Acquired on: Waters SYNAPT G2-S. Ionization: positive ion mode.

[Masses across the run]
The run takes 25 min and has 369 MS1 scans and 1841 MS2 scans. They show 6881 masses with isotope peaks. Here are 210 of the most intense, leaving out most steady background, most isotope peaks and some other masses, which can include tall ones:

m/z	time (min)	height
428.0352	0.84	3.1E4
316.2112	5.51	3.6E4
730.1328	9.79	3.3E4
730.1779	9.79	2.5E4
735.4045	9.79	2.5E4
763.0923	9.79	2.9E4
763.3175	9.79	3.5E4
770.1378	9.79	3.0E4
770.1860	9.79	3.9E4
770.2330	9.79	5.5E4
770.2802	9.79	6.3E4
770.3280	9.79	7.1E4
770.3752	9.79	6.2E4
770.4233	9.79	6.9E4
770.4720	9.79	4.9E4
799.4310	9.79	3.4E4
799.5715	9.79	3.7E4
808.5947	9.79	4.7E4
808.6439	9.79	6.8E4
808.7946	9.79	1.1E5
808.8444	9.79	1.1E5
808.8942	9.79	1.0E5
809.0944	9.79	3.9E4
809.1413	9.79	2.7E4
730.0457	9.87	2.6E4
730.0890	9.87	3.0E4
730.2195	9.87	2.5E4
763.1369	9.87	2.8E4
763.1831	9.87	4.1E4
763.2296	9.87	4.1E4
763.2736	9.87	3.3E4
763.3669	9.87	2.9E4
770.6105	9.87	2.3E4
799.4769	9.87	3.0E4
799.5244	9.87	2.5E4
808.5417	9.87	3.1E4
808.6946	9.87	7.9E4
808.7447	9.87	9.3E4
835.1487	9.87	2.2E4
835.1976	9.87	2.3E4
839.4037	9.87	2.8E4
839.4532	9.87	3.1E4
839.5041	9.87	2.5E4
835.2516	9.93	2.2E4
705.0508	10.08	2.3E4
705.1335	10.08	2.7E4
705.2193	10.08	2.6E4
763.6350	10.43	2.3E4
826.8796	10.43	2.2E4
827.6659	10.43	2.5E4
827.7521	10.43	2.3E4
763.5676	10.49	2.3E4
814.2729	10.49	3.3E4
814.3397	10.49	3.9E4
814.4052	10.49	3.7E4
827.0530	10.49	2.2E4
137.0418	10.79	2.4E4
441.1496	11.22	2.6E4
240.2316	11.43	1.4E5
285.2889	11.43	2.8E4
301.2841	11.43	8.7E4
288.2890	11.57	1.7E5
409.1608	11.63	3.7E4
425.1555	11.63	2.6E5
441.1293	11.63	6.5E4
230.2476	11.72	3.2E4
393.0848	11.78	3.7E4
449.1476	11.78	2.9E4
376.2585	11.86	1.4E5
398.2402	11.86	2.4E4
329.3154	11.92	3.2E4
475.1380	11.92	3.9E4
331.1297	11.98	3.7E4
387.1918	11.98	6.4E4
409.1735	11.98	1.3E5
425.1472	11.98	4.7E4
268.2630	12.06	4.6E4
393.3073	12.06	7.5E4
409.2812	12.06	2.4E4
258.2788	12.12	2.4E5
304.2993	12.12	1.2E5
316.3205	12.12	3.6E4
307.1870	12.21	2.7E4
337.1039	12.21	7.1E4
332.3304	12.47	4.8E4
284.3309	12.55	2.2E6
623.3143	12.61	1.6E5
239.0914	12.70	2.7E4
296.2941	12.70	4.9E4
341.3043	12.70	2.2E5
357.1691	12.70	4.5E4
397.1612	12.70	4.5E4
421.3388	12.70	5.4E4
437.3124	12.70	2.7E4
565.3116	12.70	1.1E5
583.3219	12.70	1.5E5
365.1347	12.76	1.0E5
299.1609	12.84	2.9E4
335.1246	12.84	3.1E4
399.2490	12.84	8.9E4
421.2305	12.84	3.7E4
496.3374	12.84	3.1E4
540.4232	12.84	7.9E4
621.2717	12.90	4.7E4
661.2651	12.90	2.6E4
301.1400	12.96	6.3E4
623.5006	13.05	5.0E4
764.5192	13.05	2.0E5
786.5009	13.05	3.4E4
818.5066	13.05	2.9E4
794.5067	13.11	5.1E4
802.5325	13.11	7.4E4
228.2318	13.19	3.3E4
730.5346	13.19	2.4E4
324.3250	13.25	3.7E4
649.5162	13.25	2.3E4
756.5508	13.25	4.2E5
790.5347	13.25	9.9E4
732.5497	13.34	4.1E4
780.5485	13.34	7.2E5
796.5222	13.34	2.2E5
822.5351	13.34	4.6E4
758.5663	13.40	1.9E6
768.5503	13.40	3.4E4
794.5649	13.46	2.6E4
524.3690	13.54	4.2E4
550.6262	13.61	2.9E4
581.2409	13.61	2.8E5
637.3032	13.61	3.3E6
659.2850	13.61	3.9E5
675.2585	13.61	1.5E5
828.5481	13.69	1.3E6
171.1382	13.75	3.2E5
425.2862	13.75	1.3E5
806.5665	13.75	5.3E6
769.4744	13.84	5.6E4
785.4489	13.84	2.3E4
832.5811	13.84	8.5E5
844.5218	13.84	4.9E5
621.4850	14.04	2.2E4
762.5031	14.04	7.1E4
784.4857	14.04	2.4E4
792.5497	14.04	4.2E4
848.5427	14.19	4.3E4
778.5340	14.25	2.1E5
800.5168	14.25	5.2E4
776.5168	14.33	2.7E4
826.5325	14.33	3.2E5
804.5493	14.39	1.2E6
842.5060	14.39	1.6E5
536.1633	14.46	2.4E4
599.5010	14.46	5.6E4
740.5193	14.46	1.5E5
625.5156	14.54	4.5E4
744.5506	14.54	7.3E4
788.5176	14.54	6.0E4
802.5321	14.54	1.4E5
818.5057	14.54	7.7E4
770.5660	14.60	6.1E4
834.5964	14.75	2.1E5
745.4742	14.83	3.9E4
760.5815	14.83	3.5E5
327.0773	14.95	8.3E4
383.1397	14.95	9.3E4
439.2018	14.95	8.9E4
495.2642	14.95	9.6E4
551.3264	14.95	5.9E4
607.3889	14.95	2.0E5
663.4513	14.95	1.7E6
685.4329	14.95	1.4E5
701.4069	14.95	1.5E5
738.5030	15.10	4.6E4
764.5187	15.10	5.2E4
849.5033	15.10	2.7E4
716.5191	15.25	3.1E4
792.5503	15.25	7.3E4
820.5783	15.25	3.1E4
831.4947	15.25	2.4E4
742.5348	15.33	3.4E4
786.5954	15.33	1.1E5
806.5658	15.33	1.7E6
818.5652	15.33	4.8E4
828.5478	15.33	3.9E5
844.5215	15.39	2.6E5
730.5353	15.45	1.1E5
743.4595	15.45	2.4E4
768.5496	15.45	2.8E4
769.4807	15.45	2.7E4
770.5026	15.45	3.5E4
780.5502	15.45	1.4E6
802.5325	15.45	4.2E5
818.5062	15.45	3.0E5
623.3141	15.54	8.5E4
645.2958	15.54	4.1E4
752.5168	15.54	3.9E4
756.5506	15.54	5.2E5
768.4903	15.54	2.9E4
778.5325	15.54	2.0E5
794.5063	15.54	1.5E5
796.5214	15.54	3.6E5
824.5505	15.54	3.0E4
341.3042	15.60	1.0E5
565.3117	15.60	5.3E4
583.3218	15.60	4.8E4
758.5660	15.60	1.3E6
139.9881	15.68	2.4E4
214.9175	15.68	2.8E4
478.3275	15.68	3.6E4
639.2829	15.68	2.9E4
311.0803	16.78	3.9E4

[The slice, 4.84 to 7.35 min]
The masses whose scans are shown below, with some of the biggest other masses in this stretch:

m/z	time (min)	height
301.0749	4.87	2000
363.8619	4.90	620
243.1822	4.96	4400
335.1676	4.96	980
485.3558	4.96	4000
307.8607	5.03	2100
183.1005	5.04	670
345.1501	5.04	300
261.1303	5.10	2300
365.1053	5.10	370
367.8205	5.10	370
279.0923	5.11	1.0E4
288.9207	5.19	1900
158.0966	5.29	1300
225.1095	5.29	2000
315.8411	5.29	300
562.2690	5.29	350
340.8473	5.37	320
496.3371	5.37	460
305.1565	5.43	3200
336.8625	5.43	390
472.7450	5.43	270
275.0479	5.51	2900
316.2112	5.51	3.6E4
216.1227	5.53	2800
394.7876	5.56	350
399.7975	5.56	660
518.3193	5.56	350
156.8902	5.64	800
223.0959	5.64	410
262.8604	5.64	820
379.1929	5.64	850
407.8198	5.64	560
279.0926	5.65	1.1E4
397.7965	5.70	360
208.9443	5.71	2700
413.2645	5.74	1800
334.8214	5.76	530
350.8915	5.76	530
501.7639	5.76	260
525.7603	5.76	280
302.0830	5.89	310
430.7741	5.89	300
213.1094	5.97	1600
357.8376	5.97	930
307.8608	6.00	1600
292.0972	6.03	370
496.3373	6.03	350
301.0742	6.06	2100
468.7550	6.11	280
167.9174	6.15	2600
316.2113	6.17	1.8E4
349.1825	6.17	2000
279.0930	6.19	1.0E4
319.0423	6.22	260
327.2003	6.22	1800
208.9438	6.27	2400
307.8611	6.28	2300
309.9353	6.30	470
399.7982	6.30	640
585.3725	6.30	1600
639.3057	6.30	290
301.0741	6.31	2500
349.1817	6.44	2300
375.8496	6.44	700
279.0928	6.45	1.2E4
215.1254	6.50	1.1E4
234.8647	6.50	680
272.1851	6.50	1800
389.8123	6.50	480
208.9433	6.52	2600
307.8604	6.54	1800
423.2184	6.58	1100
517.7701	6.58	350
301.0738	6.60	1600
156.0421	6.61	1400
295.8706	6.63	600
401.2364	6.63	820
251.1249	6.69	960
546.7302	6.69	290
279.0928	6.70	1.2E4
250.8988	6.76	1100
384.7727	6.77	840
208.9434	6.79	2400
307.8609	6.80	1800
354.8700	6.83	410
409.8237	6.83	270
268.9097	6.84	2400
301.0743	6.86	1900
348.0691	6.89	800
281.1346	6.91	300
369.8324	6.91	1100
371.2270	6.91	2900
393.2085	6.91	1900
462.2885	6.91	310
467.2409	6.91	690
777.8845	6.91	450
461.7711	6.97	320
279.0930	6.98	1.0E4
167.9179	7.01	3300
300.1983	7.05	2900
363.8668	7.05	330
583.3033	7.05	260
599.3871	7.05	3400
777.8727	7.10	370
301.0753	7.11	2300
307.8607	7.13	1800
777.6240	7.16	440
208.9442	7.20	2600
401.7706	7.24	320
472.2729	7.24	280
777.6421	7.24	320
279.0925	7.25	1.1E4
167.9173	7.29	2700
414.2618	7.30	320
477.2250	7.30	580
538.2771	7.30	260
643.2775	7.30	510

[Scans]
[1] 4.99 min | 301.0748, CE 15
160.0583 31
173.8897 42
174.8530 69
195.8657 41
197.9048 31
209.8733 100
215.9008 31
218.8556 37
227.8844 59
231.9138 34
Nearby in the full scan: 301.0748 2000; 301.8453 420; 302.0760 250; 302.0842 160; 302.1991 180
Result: Ion formula C18H15NaOP+; adduct and structure open. Another ion of the same compound would help confirm this. Much of the strong signal is not assigned to this ion.

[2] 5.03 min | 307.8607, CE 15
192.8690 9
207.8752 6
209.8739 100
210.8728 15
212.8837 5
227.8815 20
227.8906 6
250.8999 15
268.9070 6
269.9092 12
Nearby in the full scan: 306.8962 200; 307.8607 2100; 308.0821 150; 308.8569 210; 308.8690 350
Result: Likely inorganic or metal-containing ion.

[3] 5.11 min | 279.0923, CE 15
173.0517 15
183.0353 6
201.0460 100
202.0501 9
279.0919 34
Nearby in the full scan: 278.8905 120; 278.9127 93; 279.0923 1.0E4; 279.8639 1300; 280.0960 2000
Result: Tentatively Triphenylphosphine oxide, O=P(c1ccccc1)(c1ccccc1)c1ccccc1 (C18H15OP, [M+H]+). Class: Benzene and substituted derivatives. A better scan would help confirm this.
Peak assignments:
  201.0460 C12H10OP+ loss of C6H6
  279.0919 C18H16OP+ (precursor)
Chance of each structure for C18H15OP [M+H]+:
  Triphenylphosphine oxide, O=P(c1ccccc1)(c1ccccc1)c1ccccc1 (70%)
  none of these (30%)

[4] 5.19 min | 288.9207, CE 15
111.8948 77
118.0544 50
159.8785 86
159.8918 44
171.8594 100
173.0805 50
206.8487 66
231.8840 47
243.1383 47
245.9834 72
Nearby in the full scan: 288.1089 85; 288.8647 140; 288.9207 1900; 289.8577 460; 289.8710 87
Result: Losses from the precursor: C5H7NO3 to 159.8785.

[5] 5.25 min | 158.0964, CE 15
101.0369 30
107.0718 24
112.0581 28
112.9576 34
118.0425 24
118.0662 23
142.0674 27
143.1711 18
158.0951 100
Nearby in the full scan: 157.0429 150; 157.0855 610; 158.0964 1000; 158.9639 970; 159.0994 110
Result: Best ion formula, uncertain: C11H12N+. May be an in-source fragment. Much of the strong signal is not assigned to this ion. The spectrum may be mixed.

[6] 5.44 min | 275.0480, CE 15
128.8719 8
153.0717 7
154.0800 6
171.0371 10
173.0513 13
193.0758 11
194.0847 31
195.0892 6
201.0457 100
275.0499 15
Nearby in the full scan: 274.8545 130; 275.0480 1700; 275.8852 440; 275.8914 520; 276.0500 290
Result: Best ion formula, uncertain: C13H11N2O3S+. A better scan would help confirm this.

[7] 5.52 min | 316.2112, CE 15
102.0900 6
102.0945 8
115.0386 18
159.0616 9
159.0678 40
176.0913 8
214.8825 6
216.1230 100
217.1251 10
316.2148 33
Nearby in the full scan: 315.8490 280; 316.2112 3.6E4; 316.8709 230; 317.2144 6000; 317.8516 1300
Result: Tentatively COC(=O)CCC(=O)OCCN1C(C)(C)CC(O)CC1(C)C (C16H29NO5, [M+H]+). A better scan would help confirm this.
Peak assignments:
  115.0386 C5H7O3+
  159.0678 C10H9NO+•
  176.0913 C7H14NO4+
  216.1230 C10H18NO4+
  316.2148 C16H30NO5+ (precursor)
Chance of each structure for C16H29NO5 [M+H]+:
  COC(=O)CCC(=O)OCCN1C(C)(C)CC(O)CC1(C)C (57%)
  none of these (43%)

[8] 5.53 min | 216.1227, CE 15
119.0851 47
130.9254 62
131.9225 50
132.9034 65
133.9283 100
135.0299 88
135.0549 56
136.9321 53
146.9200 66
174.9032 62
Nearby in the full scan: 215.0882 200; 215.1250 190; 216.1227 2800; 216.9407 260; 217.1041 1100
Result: Best ion formula, uncertain: C10H18NO4+. May be an in-source fragment. Much of the strong signal is not assigned to this ion.

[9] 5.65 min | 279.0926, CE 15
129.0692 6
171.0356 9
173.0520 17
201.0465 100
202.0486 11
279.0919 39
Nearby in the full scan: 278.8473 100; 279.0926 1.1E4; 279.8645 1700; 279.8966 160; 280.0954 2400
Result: Tentatively Triphenylphosphine oxide, O=P(c1ccccc1)(c1ccccc1)c1ccccc1 (C18H15OP, [M+H]+).
Peak assignments:
  201.0465 C12H10OP+ loss of C6H6
  279.0919 C18H16OP+ (precursor)
Chance of each structure for C18H15OP [M+H]+:
  Triphenylphosphine oxide, O=P(c1ccccc1)(c1ccccc1)c1ccccc1 (69%)
  none of these (31%)

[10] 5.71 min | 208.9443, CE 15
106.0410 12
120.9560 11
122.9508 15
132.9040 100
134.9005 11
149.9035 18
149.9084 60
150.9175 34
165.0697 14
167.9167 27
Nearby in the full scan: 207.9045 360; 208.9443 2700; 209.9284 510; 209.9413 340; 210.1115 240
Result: Likely inorganic or metal-containing ion. A better scan would help confirm this.

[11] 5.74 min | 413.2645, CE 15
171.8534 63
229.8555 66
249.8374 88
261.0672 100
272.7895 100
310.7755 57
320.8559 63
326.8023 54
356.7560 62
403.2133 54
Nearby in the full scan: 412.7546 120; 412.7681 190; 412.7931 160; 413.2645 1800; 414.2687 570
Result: Best ion formula, uncertain: C24H38NaO4+. Another ion of the same compound would help confirm this. Much of the strong signal is not assigned to this ion.

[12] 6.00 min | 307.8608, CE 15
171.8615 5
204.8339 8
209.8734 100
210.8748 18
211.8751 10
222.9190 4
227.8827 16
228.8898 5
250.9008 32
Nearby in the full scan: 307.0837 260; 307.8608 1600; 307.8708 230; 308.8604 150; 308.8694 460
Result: Likely inorganic or metal-containing ion.

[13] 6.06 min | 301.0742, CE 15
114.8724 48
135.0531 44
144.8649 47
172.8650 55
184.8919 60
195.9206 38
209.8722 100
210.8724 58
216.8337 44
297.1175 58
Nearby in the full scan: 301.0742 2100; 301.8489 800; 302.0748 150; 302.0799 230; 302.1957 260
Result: Ion formula C18H15NaOP+; adduct and structure open. Another ion of the same compound would help confirm this. Much of the strong signal is not assigned to this ion.

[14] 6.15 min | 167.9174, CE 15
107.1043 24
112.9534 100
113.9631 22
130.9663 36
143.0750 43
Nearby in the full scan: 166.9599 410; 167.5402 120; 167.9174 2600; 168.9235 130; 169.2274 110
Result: Likely inorganic or metal-containing ion.

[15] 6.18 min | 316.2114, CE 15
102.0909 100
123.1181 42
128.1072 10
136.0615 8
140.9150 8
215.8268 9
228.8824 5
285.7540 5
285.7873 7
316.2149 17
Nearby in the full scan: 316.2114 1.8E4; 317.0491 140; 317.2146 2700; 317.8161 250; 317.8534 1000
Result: C16H30NO5+; most likely C16H29NO5 as [M+H]+. No structure assigned. A better scan would help confirm this.
Peak assignments:
  102.0909 C5H12NO+
  128.1072 C7H14NO+
  136.0615 C4H10NO4+
  316.2149 C16H30NO5+ (precursor)
Chance of each structure for C16H29NO5 [M+H]+:
  COC(=O)CCC(=O)OCCN1C(C)(C)CC(O)CC1(C)C (9%)
  CC1(C)CC(OC(=O)CCCC(=O)O)CC(C)(C)N1CCO (in silico) (3%)
  none of these (88%)

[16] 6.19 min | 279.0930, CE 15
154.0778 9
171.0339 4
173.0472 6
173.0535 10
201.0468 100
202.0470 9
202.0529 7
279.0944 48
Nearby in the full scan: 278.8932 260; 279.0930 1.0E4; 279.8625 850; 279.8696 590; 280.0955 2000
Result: Tentatively Triphenylphosphine oxide, O=P(c1ccccc1)(c1ccccc1)c1ccccc1 (C18H15OP, [M+H]+). Class: Benzene and substituted derivatives. A better scan would help confirm this.
Peak assignments:
  201.0468 C12H10OP+ loss of C6H6
  279.0944 C18H16OP+ (precursor)
Chance of each structure for C18H15OP [M+H]+:
  Triphenylphosphine oxide, O=P(c1ccccc1)(c1ccccc1)c1ccccc1 (70%)
  none of these (30%)

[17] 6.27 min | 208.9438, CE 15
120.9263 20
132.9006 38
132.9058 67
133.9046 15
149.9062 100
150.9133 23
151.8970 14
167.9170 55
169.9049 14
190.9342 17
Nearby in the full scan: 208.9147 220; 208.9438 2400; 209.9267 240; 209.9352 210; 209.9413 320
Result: Likely inorganic or metal-containing ion. A better scan would help confirm this.

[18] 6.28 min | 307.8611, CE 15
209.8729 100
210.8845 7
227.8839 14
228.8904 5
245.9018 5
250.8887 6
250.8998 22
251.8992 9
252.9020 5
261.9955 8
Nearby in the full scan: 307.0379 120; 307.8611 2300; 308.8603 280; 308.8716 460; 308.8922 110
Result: Likely inorganic or metal-containing ion. A better scan would help confirm this.

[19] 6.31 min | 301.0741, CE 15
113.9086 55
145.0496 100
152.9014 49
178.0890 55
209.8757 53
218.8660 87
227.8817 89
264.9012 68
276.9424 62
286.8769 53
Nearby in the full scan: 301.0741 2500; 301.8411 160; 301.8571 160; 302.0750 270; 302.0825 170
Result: Ion formula C18H15NaOP+; adduct and structure open. Another ion of the same compound would help confirm this. Much of the strong signal is not assigned to this ion.

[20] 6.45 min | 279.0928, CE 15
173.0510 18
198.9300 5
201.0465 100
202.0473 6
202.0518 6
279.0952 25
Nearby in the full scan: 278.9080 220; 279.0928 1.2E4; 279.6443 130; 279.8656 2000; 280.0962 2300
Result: Tentatively Triphenylphosphine oxide, O=P(c1ccccc1)(c1ccccc1)c1ccccc1 (C18H15OP, [M+H]+). Class: Benzene and substituted derivatives. A better scan would help confirm this.
Peak assignments:
  201.0465 C12H10OP+ loss of C6H6
  279.0952 C18H16OP+ (precursor)
Chance of each structure for C18H15OP [M+H]+:
  Triphenylphosphine oxide, O=P(c1ccccc1)(c1ccccc1)c1ccccc1 (54%)
  none of these (46%)

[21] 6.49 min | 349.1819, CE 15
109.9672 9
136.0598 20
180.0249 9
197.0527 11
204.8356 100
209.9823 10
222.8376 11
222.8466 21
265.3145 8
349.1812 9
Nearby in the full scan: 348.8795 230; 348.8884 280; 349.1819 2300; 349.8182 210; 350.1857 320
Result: Best ion formula, uncertain: C14H30NaO8+. Another ion of the same compound would help confirm this. Much of the strong signal is not assigned to this ion.

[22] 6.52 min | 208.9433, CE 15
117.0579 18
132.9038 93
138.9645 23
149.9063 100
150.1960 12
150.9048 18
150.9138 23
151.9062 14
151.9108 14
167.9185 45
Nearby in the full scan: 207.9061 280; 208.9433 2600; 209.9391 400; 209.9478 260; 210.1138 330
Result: Likely inorganic or metal-containing ion. A better scan would help confirm this.

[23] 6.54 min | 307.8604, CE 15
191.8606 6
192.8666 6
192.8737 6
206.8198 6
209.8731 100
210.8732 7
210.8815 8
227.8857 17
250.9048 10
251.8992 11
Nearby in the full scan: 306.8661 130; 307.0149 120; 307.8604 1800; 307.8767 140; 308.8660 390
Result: Likely inorganic or metal-containing ion.

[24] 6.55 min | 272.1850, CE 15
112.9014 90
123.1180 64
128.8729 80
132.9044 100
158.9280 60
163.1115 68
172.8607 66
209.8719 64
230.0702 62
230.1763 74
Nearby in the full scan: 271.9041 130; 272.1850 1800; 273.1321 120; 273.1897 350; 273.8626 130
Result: Best ion formula, uncertain: C14H26NO4+. Much of the strong signal is not assigned to this ion.

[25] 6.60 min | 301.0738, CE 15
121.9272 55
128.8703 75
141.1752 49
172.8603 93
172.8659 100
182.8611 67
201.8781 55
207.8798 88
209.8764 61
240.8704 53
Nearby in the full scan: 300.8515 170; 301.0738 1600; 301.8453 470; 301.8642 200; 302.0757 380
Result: Ion formula C18H15NaOP+; adduct and structure open. Another ion of the same compound would help confirm this. Much of the strong signal is not assigned to this ion.

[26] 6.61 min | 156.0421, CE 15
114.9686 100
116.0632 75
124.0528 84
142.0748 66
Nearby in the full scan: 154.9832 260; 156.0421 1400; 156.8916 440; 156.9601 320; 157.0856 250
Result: Best ion formula, uncertain: C3H11NO4P+. Much of the strong signal is not assigned to this ion.

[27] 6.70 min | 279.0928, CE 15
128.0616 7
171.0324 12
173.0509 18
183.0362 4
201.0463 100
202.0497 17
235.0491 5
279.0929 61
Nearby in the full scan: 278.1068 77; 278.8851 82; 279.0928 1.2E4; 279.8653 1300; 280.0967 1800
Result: Tentatively Triphenylphosphine oxide, O=P(c1ccccc1)(c1ccccc1)c1ccccc1 (C18H15OP, [M+H]+). Class: Benzene and substituted derivatives. A better scan would help confirm this.
Peak assignments:
  201.0463 C12H10OP+ loss of C6H6
  279.0929 C18H16OP+ (precursor)
Chance of each structure for C18H15OP [M+H]+:
  Triphenylphosphine oxide, O=P(c1ccccc1)(c1ccccc1)c1ccccc1 (54%)
  none of these (46%)

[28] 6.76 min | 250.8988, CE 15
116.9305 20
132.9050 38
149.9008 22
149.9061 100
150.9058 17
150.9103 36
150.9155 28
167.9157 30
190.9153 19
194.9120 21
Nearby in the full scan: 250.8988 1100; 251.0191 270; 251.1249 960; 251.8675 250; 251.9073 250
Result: Likely inorganic or metal-containing ion. A better scan would help confirm this. The spectrum may be mixed.

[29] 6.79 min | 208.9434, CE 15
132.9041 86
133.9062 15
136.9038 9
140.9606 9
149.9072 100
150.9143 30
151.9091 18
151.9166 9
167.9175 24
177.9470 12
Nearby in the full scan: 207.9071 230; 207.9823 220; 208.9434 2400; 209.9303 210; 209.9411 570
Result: Likely inorganic or metal-containing ion.

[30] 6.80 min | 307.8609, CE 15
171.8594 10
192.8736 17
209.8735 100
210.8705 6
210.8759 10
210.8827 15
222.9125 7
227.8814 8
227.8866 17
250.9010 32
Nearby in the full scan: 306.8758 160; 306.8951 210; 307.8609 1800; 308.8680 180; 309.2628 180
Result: Likely inorganic or metal-containing ion.

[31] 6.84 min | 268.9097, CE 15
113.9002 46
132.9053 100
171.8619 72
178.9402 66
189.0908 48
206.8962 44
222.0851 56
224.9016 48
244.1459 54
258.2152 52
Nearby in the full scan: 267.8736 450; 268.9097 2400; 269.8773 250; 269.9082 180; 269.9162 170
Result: No annotation.

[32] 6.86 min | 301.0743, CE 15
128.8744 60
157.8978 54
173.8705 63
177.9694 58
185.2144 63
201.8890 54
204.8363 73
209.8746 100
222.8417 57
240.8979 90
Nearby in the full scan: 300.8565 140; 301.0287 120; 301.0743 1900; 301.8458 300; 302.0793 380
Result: Ion formula C18H15NaOP+; adduct and structure open. Another ion of the same compound would help confirm this. Much of the strong signal is not assigned to this ion.

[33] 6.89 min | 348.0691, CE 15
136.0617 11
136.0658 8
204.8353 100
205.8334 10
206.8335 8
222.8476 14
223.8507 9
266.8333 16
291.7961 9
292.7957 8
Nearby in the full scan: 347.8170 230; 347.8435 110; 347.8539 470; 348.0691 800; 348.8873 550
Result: Ion formula C10H15N5O7P+; adduct and structure open. A better scan would help confirm this. Much of the strong signal is not assigned to this ion. The spectrum may be mixed.

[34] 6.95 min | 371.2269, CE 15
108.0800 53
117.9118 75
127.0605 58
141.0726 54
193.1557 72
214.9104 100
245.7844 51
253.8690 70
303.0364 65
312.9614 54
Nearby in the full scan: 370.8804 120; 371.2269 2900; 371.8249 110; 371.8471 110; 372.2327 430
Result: Best ion formula, uncertain: C16H35O9+. Another ion of the same compound would help confirm this. Much of the strong signal is not assigned to this ion.

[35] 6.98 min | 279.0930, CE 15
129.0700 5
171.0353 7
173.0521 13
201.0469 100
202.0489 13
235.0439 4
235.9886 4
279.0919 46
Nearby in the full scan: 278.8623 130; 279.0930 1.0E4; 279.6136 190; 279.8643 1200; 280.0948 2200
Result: Tentatively Triphenylphosphine oxide, O=P(c1ccccc1)(c1ccccc1)c1ccccc1 (C18H15OP, [M+H]+). Class: Benzene and substituted derivatives. A better scan would help confirm this.
Peak assignments:
  201.0469 C12H10OP+ loss of C6H6
  279.0919 C18H16OP+ (precursor)
Chance of each structure for C18H15OP [M+H]+:
  Triphenylphosphine oxide, O=P(c1ccccc1)(c1ccccc1)c1ccccc1 (54%)
  none of these (46%)

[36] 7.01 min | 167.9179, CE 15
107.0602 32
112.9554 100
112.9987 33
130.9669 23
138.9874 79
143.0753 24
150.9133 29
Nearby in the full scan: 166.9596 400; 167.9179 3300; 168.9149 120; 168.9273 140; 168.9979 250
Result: Likely inorganic or metal-containing ion. A better scan would help confirm this.

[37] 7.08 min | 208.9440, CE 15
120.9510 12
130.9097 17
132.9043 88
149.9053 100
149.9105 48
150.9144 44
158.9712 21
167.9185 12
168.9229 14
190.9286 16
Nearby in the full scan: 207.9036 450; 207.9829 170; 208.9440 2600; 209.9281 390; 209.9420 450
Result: Likely inorganic or metal-containing ion. A better scan would help confirm this.

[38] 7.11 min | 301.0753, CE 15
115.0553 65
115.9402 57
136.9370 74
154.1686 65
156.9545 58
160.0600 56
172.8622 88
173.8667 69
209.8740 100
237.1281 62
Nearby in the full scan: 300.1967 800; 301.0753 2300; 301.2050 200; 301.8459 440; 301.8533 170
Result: Best ion formula, uncertain: C18H15NaOP+. Another ion of the same compound would help confirm this. Much of the strong signal is not assigned to this ion.

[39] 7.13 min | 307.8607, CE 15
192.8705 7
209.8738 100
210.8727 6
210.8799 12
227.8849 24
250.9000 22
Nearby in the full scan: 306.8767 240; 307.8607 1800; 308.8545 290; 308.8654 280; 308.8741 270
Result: Likely inorganic or metal-containing ion.

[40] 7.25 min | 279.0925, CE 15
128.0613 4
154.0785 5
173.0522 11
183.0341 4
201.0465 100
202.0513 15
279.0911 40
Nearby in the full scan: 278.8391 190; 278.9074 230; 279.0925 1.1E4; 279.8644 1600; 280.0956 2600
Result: Tentatively Triphenylphosphine oxide, O=P(c1ccccc1)(c1ccccc1)c1ccccc1 (C18H15OP, [M+H]+). Class: Benzene and substituted derivatives.
Peak assignments:
  201.0465 C12H10OP+ loss of C6H6
  279.0911 C18H16OP+ (precursor)
Chance of each structure for C18H15OP [M+H]+:
  Triphenylphosphine oxide, O=P(c1ccccc1)(c1ccccc1)c1ccccc1 (69%)
  none of these (31%)

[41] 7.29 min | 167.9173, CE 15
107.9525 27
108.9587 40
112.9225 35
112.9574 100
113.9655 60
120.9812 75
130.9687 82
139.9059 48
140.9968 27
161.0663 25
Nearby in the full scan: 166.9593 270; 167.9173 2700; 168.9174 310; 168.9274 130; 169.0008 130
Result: Likely inorganic or metal-containing ion. A better scan would help confirm this.

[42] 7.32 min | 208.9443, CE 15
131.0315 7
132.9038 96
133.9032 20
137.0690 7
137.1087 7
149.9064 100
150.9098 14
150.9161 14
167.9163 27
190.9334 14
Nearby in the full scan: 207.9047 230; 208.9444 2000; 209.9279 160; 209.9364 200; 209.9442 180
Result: Likely inorganic or metal-containing ion.

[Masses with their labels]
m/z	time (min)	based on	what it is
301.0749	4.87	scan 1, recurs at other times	probably C18H15NaOP+ (the spectrum may be mixed) (perhaps background, or a peak's tail)
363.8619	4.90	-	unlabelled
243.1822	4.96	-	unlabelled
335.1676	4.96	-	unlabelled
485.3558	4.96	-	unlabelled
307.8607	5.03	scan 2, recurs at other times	probably an inorganic or metal-containing ion (perhaps background, or a peak's tail)
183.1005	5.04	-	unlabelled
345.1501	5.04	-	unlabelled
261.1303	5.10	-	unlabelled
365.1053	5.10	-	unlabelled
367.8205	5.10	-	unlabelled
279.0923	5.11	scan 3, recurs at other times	tentatively Triphenylphosphine oxide, C18H15OP [M+H]+, usually a lab contaminant (perhaps background, or a peak's tail)
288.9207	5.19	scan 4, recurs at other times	unlabelled (perhaps background, or a peak's tail)
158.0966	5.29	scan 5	tentatively C11H12N+ (the spectrum may be mixed)
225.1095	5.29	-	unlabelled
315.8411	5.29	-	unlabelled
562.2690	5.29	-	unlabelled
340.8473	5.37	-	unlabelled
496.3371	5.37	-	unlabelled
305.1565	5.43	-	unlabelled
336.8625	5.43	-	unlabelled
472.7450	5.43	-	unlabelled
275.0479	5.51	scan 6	tentatively C13H11N2O3S+
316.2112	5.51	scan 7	tentatively COC(=O)CCC(=O)OCCN1C(C)(C)CC(O)CC1(C)C, C16H29NO5 [M+H]+, usually a lab contaminant
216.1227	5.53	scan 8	tentatively C10H18NO4+ (the spectrum may be mixed)
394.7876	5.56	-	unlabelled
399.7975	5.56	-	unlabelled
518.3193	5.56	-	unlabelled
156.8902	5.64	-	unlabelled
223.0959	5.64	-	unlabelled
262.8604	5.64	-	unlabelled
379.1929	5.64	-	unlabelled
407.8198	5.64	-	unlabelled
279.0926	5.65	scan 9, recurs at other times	tentatively Triphenylphosphine oxide, C18H15OP [M+H]+, usually a lab contaminant (perhaps background, or a peak's tail)
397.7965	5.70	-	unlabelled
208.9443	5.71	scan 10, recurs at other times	probably an inorganic or metal-containing ion (perhaps background, or a peak's tail)
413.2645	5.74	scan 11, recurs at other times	tentatively C24H38NaO4+ (the spectrum may be mixed) (perhaps background, or a peak's tail)
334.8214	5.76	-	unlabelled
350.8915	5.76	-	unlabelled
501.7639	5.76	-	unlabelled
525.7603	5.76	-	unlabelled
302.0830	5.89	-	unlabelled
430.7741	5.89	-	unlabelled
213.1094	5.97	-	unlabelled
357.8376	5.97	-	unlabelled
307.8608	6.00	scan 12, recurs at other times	probably an inorganic or metal-containing ion (perhaps background, or a peak's tail)
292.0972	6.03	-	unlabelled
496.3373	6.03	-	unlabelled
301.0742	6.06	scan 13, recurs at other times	probably C18H15NaOP+ (the spectrum may be mixed) (perhaps background, or a peak's tail)
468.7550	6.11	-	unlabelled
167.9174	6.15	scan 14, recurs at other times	probably an inorganic or metal-containing ion (perhaps background, or a peak's tail)
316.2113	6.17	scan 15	probably C16H29NO5 [M+H]+
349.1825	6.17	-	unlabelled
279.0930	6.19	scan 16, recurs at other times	tentatively Triphenylphosphine oxide, C18H15OP [M+H]+, usually a lab contaminant (perhaps background, or a peak's tail)
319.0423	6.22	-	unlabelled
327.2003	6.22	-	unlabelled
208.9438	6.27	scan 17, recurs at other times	probably an inorganic or metal-containing ion (perhaps background, or a peak's tail)
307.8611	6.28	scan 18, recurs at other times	probably an inorganic or metal-containing ion (perhaps background, or a peak's tail)
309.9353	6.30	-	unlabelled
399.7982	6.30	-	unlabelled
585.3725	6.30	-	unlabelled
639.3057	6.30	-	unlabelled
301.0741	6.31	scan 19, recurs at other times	probably C18H15NaOP+ (the spectrum may be mixed) (perhaps background, or a peak's tail)
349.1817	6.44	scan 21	tentatively C14H30NaO8+ (the spectrum may be mixed)
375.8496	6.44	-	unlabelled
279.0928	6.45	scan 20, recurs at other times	tentatively Triphenylphosphine oxide, C18H15OP [M+H]+, usually a lab contaminant (perhaps background, or a peak's tail)
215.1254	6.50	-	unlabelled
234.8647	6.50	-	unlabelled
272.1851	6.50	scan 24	tentatively C14H26NO4+ (the spectrum may be mixed)
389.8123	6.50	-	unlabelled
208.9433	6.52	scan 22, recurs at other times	probably an inorganic or metal-containing ion (perhaps background, or a peak's tail)
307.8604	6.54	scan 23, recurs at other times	probably an inorganic or metal-containing ion (perhaps background, or a peak's tail)
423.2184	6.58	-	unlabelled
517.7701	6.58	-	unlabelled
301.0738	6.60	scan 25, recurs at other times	probably C18H15NaOP+ (the spectrum may be mixed) (perhaps background, or a peak's tail)
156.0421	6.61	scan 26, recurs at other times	tentatively C3H11NO4P+ (the spectrum may be mixed) (perhaps background, or a peak's tail)
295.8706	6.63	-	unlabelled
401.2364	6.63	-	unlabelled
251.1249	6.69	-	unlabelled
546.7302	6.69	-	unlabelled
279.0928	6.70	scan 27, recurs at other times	tentatively Triphenylphosphine oxide, C18H15OP [M+H]+, usually a lab contaminant (perhaps background, or a peak's tail)
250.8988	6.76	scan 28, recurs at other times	probably an inorganic or metal-containing ion (perhaps background, or a peak's tail)
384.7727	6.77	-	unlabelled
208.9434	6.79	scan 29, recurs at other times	probably an inorganic or metal-containing ion (perhaps background, or a peak's tail)
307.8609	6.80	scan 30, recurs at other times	probably an inorganic or metal-containing ion (perhaps background, or a peak's tail)
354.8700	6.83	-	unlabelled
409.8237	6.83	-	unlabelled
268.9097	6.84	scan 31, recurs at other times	unlabelled (perhaps background, or a peak's tail)
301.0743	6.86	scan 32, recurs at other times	probably C18H15NaOP+ (the spectrum may be mixed) (perhaps background, or a peak's tail)
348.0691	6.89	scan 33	probably C10H15N5O7P+ (the spectrum may be mixed)
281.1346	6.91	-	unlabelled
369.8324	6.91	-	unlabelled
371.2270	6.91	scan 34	tentatively C16H35O9+ (the spectrum may be mixed)
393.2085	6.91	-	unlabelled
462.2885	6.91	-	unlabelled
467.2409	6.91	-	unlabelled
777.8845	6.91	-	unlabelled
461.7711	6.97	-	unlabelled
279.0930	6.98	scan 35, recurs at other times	tentatively Triphenylphosphine oxide, C18H15OP [M+H]+, usually a lab contaminant (perhaps background, or a peak's tail)
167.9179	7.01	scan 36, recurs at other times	probably an inorganic or metal-containing ion (perhaps background, or a peak's tail)
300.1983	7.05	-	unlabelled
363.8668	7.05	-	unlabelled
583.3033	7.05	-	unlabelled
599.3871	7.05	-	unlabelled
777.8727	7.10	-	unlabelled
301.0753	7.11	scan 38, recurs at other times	tentatively C18H15NaOP+ (the spectrum may be mixed) (perhaps background, or a peak's tail)
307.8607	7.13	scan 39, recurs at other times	probably an inorganic or metal-containing ion (perhaps background, or a peak's tail)
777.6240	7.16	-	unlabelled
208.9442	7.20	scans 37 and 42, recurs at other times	probably an inorganic or metal-containing ion (perhaps background, or a peak's tail)
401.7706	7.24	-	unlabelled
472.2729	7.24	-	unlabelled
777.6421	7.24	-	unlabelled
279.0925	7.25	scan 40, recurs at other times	tentatively Triphenylphosphine oxide, C18H15OP [M+H]+, usually a lab contaminant (perhaps background, or a peak's tail)
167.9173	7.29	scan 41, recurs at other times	probably an inorganic or metal-containing ion (perhaps background, or a peak's tail)
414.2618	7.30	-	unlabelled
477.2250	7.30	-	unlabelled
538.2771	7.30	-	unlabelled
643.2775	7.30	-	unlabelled